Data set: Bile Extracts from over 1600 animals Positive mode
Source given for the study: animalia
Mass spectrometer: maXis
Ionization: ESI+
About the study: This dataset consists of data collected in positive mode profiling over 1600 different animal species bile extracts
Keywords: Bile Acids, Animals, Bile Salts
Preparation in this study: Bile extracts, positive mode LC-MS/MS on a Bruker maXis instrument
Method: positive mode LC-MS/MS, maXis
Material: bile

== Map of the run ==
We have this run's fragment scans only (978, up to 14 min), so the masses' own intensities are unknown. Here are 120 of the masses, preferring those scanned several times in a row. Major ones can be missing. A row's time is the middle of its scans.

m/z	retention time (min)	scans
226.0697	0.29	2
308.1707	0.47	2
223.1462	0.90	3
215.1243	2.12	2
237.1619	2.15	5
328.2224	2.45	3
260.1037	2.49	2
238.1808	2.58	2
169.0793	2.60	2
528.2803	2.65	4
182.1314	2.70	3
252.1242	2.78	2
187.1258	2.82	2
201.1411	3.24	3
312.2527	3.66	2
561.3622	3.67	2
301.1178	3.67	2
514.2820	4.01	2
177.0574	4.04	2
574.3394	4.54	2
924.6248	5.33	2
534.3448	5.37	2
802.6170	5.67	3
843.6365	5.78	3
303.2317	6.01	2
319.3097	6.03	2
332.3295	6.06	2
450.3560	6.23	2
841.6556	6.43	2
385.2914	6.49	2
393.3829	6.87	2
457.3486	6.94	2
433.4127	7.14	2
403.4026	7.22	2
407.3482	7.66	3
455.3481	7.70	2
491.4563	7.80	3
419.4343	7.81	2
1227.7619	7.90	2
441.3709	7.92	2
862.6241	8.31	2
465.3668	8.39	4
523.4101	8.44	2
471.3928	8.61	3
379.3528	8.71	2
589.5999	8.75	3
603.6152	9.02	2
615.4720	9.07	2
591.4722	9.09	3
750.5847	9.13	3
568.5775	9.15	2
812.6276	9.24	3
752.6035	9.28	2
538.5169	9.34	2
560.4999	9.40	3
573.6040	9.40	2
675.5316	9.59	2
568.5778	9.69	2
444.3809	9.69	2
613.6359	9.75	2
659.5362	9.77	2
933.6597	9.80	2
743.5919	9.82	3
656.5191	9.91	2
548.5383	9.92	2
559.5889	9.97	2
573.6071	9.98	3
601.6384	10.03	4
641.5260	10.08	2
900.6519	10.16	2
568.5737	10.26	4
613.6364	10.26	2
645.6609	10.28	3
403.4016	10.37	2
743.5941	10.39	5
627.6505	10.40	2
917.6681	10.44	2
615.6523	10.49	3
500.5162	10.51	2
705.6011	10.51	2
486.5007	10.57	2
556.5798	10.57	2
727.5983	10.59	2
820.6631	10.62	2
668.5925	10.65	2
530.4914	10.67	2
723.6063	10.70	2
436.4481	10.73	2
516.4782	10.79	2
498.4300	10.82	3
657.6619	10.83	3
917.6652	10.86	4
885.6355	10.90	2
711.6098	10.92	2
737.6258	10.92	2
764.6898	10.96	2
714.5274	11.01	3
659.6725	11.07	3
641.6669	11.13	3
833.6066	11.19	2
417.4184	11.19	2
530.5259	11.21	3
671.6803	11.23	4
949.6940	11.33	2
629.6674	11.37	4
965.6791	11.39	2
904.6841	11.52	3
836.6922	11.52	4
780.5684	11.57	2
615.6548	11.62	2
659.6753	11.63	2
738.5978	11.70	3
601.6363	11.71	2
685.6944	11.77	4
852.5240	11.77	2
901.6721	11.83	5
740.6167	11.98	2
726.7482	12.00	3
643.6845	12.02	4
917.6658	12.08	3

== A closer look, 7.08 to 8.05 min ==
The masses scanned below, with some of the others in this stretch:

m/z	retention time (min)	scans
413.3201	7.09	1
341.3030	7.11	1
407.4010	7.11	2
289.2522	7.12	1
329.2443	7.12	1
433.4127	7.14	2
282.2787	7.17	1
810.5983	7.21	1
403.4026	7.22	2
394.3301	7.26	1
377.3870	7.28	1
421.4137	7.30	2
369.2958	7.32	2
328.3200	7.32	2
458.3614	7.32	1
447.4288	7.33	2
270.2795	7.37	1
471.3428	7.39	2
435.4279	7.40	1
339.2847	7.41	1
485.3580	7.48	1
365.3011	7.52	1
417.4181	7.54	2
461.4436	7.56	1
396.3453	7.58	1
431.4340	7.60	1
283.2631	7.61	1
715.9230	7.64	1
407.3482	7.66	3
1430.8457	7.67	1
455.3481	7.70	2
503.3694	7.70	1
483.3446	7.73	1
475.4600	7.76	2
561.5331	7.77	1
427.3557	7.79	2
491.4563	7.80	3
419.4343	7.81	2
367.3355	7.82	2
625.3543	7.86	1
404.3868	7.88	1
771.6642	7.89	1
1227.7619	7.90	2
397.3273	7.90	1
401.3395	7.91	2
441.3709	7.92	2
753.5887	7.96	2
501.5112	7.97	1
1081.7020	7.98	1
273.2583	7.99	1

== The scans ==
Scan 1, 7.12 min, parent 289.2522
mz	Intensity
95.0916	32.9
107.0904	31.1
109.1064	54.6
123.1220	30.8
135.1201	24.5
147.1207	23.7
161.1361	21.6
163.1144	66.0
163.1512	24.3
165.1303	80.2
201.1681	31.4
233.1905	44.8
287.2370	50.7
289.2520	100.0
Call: The ion is C20H33O+. Much of the strong signal is not assigned to this ion.

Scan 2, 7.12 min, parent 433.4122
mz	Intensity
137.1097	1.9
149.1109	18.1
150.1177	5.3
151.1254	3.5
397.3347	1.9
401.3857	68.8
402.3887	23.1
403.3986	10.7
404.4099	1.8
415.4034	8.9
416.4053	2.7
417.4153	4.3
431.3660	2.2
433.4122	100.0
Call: Losses from the precursor: H2O to 415.4034, CH4O to 401.3857. No confident formula. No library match.

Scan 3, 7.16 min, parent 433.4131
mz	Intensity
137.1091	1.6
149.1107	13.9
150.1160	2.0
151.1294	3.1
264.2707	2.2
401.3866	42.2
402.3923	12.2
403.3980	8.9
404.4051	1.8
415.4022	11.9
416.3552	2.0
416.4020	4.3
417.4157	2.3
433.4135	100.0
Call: Losses from the precursor: H2O to 415.4022, CH4O to 401.3866. No confident formula. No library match.

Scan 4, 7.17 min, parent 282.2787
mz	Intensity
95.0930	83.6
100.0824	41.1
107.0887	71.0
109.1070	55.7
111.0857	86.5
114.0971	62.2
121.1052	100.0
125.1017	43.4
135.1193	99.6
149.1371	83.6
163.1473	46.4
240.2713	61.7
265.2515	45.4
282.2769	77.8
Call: The ion is C18H36NO+. Much of the strong signal is not assigned to this ion.

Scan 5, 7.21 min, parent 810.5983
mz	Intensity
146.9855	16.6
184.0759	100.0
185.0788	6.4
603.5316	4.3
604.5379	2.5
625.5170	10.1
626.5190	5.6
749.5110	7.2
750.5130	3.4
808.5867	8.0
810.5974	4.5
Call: Likely formula C46H84NO8P ([M+H]+, ion C46H85NO8P+). Confidence 0.94. Likely class: Glycerophospholipids.
Fragment ions: 810.5974 = C46H85NO8P+ precursor; 184.0759 = C12H10NO+; 146.9855 = C4H4O4P+

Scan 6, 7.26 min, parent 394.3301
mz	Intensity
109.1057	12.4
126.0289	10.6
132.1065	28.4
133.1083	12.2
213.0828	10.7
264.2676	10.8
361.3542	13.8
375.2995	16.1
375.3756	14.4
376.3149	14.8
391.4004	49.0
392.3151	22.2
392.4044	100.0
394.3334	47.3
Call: Best ion formula, uncertain: C24H44NO3+.

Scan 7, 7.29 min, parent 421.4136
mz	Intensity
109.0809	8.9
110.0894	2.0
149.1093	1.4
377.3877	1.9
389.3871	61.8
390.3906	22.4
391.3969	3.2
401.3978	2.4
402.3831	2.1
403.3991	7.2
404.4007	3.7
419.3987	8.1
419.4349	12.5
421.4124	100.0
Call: Best ion formula, uncertain: C27H53N2O+. Confidence 0.51.
Fragment ions: 421.4124 = C27H53N2O+ precursor; 389.3871 = C26H49N2+ loss of CH4O

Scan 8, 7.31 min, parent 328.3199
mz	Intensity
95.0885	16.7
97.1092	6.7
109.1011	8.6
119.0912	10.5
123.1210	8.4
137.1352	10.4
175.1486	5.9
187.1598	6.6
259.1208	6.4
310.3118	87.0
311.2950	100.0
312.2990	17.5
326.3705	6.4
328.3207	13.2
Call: Tentatively NAE 18:0, CCCCCCCCCCCCCCCCCC(=O)NCCO or a related isomer (C20H41NO2, [M+H]+). Confidence 0.56.
Fragment ions: 328.3207 = C20H42NO2+ precursor; 311.2950 = C20H39O2+ loss of NH3; 310.3118 = C20H40NO+ loss of H2O; 175.1486 = C13H19+; 109.1011 = C8H13+

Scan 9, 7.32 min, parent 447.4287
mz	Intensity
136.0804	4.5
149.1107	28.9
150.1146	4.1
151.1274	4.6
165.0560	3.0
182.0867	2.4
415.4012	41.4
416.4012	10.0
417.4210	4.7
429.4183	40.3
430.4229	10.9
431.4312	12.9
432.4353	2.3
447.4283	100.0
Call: Losses from the precursor: H2O to 429.4183, CH2O to 417.4210. No confident formula. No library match.

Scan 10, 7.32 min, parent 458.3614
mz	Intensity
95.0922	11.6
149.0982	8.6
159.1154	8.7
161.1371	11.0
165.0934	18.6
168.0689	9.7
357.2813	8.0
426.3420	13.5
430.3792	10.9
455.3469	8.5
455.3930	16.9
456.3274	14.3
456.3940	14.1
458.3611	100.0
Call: Best ion formula, uncertain: C29H48NO3+.

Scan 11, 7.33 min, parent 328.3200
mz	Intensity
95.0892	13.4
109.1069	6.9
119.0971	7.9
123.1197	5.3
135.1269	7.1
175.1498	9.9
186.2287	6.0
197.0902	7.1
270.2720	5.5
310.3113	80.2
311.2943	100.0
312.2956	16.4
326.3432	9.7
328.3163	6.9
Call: Tentatively NAE 18:0, CCCCCCCCCCCCCCCCCC(=O)NCCO or a related isomer (C20H41NO2, [M+H]+). Confidence 0.56.
Fragment ions: 311.2943 = C20H39O2+ loss of NH3; 310.3113 = C20H40NO+ loss of H2O

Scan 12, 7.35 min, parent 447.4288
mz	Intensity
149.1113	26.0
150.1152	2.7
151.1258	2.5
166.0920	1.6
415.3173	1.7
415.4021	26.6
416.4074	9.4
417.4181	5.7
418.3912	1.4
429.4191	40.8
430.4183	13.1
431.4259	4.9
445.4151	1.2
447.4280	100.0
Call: Losses from the precursor: H2O to 429.4191, CH2O to 417.4181, CH4O to 415.4021. No confident formula. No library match.

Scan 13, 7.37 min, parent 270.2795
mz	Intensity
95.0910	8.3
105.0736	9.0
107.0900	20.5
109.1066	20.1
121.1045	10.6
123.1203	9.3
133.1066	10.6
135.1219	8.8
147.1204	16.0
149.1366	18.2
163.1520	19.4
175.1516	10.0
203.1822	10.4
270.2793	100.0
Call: Best ion formula, uncertain: C17H36NO+. This scan alone may not settle the call. Much of the strong signal is not assigned to this ion.

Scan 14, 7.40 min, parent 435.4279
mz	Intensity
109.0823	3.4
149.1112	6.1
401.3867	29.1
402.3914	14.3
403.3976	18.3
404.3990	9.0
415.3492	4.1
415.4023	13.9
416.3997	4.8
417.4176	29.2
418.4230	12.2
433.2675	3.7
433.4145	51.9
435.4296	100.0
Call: Losses from the precursor: H2O to 417.4176. Ranked ion formulas (unconfirmed): C28H55N2O+ 0.82. If right, neutral C28H54N2O, [M+H]+. If C28H55N2O+: peaks explained: 417.4176 C28H53N2+, 401.3867 C27H49N2+. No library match.

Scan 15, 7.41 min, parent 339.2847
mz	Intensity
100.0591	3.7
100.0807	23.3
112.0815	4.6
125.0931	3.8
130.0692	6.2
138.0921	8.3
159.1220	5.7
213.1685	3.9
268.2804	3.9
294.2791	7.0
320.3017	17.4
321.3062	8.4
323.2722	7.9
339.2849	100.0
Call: Small ions: 138.0921 C8H12NO+. No confident formula. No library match.

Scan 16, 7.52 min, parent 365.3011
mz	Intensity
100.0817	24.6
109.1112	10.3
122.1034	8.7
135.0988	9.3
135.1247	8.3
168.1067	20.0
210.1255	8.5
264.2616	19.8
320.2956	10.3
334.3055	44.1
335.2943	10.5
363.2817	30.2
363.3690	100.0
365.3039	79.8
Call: No confident formula. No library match.

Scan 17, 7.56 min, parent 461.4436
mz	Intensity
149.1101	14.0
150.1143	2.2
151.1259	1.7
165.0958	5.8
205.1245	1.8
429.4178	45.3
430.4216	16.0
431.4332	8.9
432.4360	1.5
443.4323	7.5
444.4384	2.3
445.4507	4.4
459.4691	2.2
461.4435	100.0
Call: Losses from the precursor: CH2O to 431.4332, CH4O to 429.4178. No confident formula. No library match.

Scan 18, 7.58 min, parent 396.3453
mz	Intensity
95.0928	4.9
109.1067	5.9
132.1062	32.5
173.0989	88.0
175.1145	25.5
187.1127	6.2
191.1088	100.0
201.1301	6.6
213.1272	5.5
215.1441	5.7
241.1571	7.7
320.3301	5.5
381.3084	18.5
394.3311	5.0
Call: The ion is C24H46NO3+. This scan alone may not settle the call. Much of the strong signal is not assigned to this ion.

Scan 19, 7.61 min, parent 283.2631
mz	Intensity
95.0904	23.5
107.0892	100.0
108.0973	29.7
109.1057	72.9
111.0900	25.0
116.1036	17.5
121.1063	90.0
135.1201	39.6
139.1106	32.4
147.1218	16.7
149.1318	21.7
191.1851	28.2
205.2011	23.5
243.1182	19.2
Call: Best ion formula, uncertain: C18H35O2+. Much of the strong signal is not assigned to this ion.

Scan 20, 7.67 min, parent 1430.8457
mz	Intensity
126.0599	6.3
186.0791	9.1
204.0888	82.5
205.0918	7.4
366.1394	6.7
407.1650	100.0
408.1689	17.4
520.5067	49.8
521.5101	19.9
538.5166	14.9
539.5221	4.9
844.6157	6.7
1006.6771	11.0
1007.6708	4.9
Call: Likely formula C68H123N3O28 ([M+H]+, ion C68H124N3O28+). Confidence 0.97. Likely class: Sphingolipids.
Structure candidates for C68H123N3O28 [M+H]+, most likely first: Forssman d18:1/16:0, CCCCCCCCCCCCCC=CC(O)C(COC1OC(CO)C(OC2OC(CO)C(OC3OC(CO)C(O)C(OC4OC(CO)C(O)C(OC5OC(CO)C(O)C(O)C5NC(C)=O)C4NC(C)=O)C3O)C(O)C2O)C(O)C1O)NC(=O)CCCCCCCCCCCCCCC 19%; i-Forssman d18:1/16:0, CCCCCCCCCCCCCC=CC(O)C(COC1OC(CO)C(OC2OC(CO)C(O)C(OC3OC(CO)C(O)C(OC4OC(CO)C(O)C(OC5OC(CO)C(O)C(O)C5NC(C)=O)C4NC(C)=O)C3O)C2O)C(O)C1O)NC(=O)CCCCCCCCCCCCCCC 17%; CCCCCCCCCCCCCC=CC(O)C(COC1OC(CO)C(OC2OC(CO)C(OC3OC(CO)C(O)C(OC4OC(COC5OC(CO)C(O)C(O)C5NC(C)=O)C(O)C(O)C4NC(C)=O)C3O)C(O)C2O)C(O)C1O)NC(=O)CCCCCCCCCCCCCCC 4%; something else 60%
Fragment ions: 366.1394 = C14H24NO10+; 204.0888 = C11H12N2O2+•

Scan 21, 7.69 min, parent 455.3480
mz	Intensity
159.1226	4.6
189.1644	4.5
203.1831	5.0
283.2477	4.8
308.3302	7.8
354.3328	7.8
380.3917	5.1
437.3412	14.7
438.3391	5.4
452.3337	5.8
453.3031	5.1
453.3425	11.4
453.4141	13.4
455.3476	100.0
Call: Losses from the precursor: H2O to 437.3412. No confident formula. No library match.

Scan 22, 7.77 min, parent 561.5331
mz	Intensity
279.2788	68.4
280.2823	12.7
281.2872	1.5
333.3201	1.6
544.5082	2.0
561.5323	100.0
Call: Ranked ion formulas (unconfirmed): C36H69N2O2+ 0.90. If right, neutral C36H68N2O2, [M+H]+. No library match.

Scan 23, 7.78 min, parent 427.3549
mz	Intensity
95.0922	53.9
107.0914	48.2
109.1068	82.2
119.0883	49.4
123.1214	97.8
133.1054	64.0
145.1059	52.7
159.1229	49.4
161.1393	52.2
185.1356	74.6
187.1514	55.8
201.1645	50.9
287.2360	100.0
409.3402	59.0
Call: Best ion formula, uncertain: C29H47O2+. This scan alone may not settle the call. Much of the strong signal is not assigned to this ion.

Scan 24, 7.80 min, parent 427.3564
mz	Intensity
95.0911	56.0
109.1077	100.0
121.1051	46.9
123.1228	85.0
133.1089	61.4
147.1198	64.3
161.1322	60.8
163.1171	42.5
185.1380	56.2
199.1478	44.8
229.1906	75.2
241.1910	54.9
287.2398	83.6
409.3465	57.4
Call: Best ion formula, uncertain: C29H47O2+. This scan alone may not settle the call. Much of the strong signal is not assigned to this ion.

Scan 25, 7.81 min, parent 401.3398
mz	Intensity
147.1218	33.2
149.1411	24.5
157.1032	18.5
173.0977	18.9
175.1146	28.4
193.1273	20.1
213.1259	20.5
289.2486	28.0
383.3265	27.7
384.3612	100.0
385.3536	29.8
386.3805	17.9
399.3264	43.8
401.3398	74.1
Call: The ion is C27H45O2+. Much of the strong signal is not assigned to this ion.

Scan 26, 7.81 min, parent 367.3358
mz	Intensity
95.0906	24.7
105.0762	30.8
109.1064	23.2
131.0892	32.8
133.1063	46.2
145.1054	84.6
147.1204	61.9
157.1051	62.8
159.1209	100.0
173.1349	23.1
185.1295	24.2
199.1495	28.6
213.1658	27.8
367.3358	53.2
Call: The ion is C27H43+. Much of the strong signal is not assigned to this ion.

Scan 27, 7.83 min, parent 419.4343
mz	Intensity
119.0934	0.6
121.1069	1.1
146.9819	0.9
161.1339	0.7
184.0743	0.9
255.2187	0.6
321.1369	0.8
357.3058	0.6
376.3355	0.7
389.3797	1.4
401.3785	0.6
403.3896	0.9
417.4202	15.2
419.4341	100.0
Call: Ranked ion formulas (unconfirmed): C28H55N2+ 0.11. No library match.

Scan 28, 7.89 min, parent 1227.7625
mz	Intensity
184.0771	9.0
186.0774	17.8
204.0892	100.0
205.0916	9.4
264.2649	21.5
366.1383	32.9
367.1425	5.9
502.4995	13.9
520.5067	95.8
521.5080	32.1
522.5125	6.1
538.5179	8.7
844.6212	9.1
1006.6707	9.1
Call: Tentatively CCCCCCCCCCCCCC=CC(O)C(COC1OC(CO)C(OC2OC(COC3OC(CO)C(O)C(O)C3NC(C)=O)C(O)C(OC3OC(CO)C(O)C(O)C3O)C2O)C(O)C1O)NC(=O)CCCCCCCCCCCCCCC or a related isomer (C60H110N2O23, [M+H]+). Confidence 0.52. Likely class: Sphingolipids.
Fragment ions: 1006.6707 = C52H96NO17+; 502.4995 = C34H64NO+; 366.1383 = C14H24NO10+; 204.0892 = C11H12N2O2+•; 186.0774 = C8H12NO4+; 184.0771 = C12H10NO+

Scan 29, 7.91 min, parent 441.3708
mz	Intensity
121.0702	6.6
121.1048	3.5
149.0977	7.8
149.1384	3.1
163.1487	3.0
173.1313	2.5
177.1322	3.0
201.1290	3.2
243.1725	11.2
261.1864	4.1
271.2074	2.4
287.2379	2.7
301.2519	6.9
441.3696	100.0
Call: Best ion formula, uncertain: C30H49O2+. This scan alone may not settle the call.

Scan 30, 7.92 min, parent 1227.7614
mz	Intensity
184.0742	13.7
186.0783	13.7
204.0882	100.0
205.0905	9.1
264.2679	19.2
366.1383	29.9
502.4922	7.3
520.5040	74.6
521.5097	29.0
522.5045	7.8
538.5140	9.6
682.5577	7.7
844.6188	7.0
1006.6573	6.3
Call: Tentatively CCCCCCCCCCCCCC=CC(O)C(COC1OC(CO)C(OC2OC(COC3OC(CO)C(O)C(O)C3NC(C)=O)C(O)C(OC3OC(CO)C(O)C(O)C3O)C2O)C(O)C1O)NC(=O)CCCCCCCCCCCCCCC or a related isomer (C60H110N2O23, [M+H]+). Confidence 0.52. Likely class: Sphingolipids.
Fragment ions: 1006.6573 = C48H96NO20+; 844.6188 = C46H86NO12+; 366.1383 = C14H24NO10+; 264.2679 = C18H34N+; 204.0882 = C8H14NO5+; 186.0783 = C11H10N2O+•

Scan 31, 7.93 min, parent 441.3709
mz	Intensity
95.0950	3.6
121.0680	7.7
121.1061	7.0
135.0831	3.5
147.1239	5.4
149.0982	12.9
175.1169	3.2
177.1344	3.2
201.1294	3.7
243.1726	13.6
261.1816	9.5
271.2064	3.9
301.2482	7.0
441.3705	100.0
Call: Best ion formula, uncertain: C30H49O2+. This scan alone may not settle the call.

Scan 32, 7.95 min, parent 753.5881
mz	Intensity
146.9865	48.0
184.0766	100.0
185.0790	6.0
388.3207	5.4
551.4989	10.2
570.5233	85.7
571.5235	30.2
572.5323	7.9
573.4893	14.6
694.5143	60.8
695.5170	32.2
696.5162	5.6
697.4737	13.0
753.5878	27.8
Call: Best ion formula, uncertain: C41H83N2NaO6P+. Confidence 0.81. Likely class: Sphingolipids.
Fragment ions: 753.5878 = C41H83N2NaO6P+ precursor; 694.5143 = C38H74NNaO6P+ loss of C3H9N; 184.0766 = C12H10NO+

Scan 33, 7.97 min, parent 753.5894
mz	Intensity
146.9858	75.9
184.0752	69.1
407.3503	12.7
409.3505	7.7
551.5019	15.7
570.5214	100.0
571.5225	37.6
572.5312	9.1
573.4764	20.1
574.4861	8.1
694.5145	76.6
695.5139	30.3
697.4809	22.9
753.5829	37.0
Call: Best ion formula, uncertain: C41H83N2NaO6P+. Confidence 0.67.
Fragment ions: 753.5829 = C41H83N2NaO6P+ precursor; 695.5139 = C37H73N2NaO6P+ loss of C4H10; 694.5145 = C38H74NNaO6P+ loss of C3H9N; 184.0752 = C12H10NO+

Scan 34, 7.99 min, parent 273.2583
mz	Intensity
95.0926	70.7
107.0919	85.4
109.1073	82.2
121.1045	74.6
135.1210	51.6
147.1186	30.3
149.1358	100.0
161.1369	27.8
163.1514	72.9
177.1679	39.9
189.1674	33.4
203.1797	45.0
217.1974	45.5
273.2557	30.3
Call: Best ion formula, uncertain: C20H33+. Much of the strong signal is not assigned to this ion.

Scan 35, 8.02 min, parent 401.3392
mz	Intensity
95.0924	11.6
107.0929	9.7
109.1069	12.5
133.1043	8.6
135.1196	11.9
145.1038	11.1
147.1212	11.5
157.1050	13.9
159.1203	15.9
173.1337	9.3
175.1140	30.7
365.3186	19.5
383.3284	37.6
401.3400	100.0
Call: The ion is C27H45O2+.

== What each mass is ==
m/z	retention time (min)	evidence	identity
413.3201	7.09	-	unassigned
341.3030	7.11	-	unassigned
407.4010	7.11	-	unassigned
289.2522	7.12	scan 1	probably C20H33O+ (the spectrum may be mixed)
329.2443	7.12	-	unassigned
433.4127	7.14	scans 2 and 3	unassigned
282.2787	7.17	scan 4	probably C18H36NO+ (the spectrum may be mixed)
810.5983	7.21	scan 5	probably C46H84NO8P [M+H]+
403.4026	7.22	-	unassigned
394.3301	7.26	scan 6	tentatively C24H44NO3+
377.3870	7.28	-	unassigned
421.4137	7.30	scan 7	tentatively C27H53N2O+
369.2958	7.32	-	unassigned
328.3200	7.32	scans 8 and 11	tentatively NAE 18:0 or an isomer, C20H41NO2 [M+H]+
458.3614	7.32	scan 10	tentatively C29H48NO3+
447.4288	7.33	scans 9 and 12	unassigned
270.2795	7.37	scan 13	tentatively C17H36NO+ (the spectrum may be mixed)
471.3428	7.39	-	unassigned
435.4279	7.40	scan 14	unassigned
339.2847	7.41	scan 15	unassigned
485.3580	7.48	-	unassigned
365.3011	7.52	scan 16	unassigned
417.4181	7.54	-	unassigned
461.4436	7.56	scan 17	unassigned
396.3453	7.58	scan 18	probably C24H46NO3+ (the spectrum may be mixed)
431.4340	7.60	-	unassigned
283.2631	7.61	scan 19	tentatively C18H35O2+ (the spectrum may be mixed)
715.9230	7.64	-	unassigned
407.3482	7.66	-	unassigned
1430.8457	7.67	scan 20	probably C68H123N3O28 [M+H]+
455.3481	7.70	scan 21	unassigned
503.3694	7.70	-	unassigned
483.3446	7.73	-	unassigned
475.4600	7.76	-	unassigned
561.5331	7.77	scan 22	unassigned
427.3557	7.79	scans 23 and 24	tentatively C29H47O2+ (the spectrum may be mixed)
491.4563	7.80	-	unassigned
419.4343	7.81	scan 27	unassigned
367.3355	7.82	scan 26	probably C27H43+ (the spectrum may be mixed)
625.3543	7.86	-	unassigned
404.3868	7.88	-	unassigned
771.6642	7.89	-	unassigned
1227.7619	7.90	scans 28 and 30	tentatively CCCCCCCCCCCCCC=CC(O)C(COC1OC(CO)C(OC2OC(COC3OC(CO)C(O)C(O)C3NC(C)=O)C(O)C(OC3OC(CO)C(O)C(O)C3O)C2O)C(O)C1O)NC(=O)CCCCCCCCCCCCCCC or an isomer, C60H110N2O23 [M+H]+
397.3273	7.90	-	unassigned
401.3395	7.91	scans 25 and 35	probably C27H45O2+ (the spectrum may be mixed)
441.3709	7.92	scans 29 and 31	tentatively C30H49O2+
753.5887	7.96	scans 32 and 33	tentatively C41H83N2NaO6P+
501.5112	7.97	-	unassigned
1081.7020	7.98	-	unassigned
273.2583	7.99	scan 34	tentatively C20H33+ (the spectrum may be mixed)